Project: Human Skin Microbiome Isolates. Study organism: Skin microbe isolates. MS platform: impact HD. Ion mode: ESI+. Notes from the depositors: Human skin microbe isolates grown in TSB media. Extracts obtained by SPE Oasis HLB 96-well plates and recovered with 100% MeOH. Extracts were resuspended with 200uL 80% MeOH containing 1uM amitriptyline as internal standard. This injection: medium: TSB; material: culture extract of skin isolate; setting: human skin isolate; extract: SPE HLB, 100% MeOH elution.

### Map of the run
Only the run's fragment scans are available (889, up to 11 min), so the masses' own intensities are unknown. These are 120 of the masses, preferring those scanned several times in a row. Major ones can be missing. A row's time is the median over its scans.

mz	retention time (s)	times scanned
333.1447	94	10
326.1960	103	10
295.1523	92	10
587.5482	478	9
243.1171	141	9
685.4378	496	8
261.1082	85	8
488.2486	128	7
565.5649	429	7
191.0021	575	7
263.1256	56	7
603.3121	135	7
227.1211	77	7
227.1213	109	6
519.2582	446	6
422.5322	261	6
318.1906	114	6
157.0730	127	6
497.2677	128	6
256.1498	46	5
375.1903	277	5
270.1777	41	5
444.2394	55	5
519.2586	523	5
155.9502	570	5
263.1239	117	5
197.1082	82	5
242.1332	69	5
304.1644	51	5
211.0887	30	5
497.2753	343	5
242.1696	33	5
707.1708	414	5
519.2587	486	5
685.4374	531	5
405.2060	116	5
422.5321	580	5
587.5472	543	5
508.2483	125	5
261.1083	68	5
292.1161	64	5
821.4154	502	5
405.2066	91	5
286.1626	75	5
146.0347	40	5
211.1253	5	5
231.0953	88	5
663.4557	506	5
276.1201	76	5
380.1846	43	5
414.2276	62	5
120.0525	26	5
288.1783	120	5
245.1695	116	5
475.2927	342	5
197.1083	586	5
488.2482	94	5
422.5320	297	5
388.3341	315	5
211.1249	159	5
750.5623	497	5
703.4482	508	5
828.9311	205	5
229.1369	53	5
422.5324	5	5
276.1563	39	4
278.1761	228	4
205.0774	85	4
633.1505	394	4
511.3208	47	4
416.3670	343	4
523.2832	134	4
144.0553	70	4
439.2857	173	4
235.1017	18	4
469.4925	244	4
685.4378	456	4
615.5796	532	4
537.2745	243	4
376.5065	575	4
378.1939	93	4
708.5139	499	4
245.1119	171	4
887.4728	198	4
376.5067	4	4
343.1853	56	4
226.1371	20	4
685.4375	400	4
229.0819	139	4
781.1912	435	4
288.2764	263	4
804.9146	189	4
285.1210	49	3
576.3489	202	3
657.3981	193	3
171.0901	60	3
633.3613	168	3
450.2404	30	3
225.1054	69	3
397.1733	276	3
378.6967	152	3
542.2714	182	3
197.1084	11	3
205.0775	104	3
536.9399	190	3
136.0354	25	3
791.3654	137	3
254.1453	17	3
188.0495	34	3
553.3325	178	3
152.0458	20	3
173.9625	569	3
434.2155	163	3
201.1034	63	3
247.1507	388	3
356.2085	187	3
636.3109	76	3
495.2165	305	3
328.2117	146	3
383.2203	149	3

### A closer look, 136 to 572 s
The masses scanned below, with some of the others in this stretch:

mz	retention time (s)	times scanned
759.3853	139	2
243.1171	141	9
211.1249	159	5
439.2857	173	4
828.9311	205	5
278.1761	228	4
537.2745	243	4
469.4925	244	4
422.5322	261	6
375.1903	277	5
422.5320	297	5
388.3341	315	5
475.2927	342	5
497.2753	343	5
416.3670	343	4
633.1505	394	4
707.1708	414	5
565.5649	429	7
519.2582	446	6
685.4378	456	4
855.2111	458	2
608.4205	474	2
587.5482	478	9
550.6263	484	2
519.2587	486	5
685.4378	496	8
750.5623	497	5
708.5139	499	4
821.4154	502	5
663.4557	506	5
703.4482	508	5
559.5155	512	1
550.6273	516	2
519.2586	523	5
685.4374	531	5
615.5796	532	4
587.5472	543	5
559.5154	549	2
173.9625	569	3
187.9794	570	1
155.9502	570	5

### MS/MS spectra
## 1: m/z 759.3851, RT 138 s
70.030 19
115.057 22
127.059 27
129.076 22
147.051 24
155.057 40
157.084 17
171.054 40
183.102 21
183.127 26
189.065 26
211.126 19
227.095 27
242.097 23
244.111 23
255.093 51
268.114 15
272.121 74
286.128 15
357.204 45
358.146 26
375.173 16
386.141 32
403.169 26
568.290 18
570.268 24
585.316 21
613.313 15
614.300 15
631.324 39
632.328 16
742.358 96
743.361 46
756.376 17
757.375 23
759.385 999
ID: Formula only (level 4): C40H57N4O7P, [M+Na]+.
Peak assignments: 157.084 = C6H14NaO3+; 242.097 = C18H12N+; 244.111 = C18H14N+; 568.290 = C29H44N3NaO5P+; 585.316 = C29H47N4NaO5P+; 742.358 = C40H54N3NaO7P+ loss of NH3; 759.385 = C40H57N4NaO7P+ precursor

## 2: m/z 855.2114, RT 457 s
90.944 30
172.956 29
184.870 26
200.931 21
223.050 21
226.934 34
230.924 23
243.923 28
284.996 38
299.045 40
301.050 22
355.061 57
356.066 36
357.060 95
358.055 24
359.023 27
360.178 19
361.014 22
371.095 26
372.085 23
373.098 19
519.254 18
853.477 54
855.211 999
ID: Tentative composition C42H40NaO18+. A better scan would help confirm this. Confidence 0.81.
Peak assignments: 356.066 = C20H13NaO5+•; 357.060 = C18H13O8+; 359.023 = C11H12NaO12+; 360.178 = C17H28O8+•; 371.095 = C14H20NaO10+; 519.254 = C35H35O4+; 855.211 = C42H40NaO18+ precursor

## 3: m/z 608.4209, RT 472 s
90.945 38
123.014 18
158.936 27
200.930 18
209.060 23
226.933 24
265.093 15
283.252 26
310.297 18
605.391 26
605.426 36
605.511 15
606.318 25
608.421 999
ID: Tentative composition C31H64NO6P2+. A better scan would help confirm this.

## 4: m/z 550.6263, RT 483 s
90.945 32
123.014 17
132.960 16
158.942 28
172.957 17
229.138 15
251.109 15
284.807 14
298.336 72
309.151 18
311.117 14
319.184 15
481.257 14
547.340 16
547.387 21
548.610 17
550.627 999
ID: Reads as inorganic or metal-containing ion. A better scan would help confirm this. Confidence 0.78.

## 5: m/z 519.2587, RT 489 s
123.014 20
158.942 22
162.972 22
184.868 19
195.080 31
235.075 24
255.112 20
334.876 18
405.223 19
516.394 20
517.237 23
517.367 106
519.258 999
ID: Tentative composition C27H34F3N4O3+.

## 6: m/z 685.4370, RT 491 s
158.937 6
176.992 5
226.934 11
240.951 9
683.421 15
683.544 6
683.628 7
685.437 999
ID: Composition C42H63NaO4P+; not identified further. This ion alone may not settle the call.

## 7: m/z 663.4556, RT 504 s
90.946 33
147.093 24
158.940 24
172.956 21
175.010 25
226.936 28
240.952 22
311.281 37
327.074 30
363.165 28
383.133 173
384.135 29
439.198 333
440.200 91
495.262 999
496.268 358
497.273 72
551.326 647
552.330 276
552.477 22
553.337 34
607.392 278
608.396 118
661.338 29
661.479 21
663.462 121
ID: Composition C42H64O4P+; not identified further. A better scan would help confirm this.

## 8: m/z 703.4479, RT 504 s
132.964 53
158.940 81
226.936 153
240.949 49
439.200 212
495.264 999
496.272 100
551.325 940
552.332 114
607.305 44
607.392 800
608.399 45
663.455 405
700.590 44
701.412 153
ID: Tentative composition C42H65NaO5P+. Confidence 0.87.
Peak assignments: 439.200 = C24H33NaO4P+; 495.264 = C28H41NaO4P+; 551.325 = C32H49NaO4P+; 552.332 = C32H50NaO4P+•; 607.392 = C38H56O4P+ loss of C4H9NaO; 663.455 = C42H64O4P+ loss of HNaO

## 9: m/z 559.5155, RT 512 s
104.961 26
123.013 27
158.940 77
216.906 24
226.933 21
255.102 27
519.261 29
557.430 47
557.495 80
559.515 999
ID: Reads as inorganic or metal-containing ion. A better scan would help confirm this. Confidence 0.78.

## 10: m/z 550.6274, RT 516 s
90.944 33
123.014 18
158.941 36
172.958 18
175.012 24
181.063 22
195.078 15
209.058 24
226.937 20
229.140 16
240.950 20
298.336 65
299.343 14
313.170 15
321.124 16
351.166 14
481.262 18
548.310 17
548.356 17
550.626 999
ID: Reads as inorganic or metal-containing ion. A better scan would help confirm this. Confidence 0.78.

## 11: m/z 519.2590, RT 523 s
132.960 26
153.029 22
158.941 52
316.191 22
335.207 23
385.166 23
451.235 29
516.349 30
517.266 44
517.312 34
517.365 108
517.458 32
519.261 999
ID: Composition C27H34F3N4O3+; not identified further. A better scan would help confirm this.

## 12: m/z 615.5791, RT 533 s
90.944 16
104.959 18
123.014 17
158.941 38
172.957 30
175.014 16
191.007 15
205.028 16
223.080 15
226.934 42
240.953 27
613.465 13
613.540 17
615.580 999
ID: Reads as inorganic or metal-containing ion. Confidence 0.65.

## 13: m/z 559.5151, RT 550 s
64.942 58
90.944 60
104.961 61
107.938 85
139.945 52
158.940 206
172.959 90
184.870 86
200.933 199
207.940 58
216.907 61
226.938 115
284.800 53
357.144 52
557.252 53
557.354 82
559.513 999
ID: Reads as inorganic or metal-containing ion. Confidence 0.80.

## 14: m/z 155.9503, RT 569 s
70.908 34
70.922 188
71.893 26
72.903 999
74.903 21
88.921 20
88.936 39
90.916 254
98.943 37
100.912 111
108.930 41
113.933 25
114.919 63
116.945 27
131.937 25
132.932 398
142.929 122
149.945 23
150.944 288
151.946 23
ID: Reads as inorganic or metal-containing ion. Confidence 0.80.

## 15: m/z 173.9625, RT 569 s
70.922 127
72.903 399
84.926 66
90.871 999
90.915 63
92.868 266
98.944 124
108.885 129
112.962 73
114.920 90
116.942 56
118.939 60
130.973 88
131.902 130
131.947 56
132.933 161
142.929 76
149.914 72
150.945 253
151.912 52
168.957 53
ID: Reads as inorganic or metal-containing ion. Confidence 0.80.

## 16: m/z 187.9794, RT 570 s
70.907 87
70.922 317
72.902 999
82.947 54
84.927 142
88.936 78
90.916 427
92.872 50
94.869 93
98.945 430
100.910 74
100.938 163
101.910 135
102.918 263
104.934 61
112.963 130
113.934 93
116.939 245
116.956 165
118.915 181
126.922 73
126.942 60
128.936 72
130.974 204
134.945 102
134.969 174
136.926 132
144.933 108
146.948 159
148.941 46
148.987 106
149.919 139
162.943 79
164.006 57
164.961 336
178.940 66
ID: Reads as inorganic or metal-containing ion. Confidence 0.80.

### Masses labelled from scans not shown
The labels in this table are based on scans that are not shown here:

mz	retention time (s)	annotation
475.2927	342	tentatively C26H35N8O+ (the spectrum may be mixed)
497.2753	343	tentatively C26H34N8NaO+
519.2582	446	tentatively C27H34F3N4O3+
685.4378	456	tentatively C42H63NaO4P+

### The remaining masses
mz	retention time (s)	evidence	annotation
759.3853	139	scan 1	probably C40H57N4O7P [M+Na]+
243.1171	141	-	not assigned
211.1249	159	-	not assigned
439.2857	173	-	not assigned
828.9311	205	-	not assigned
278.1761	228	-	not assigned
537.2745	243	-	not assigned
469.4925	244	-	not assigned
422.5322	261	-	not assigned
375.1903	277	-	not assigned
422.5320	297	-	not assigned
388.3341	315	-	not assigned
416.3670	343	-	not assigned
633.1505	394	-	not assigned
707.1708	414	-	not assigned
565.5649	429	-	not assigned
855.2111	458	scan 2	tentatively C42H40NaO18+
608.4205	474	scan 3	tentatively C31H64NO6P2+
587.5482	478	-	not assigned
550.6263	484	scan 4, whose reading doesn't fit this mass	not assigned
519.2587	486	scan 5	tentatively C27H34F3N4O3+
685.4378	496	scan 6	probably C42H63NaO4P+
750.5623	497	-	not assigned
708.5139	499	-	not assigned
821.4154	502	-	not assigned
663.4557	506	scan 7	probably C42H64O4P+
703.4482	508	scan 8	tentatively C42H65NaO5P+
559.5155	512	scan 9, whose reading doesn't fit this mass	not assigned
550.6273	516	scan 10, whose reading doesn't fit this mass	not assigned
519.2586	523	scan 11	probably C27H34F3N4O3+
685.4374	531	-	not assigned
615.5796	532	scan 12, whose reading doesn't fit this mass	not assigned
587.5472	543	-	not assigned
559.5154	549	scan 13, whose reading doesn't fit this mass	not assigned
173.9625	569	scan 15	probably an inorganic or metal-containing ion
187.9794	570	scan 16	probably an inorganic or metal-containing ion
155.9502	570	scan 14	probably an inorganic or metal-containing ion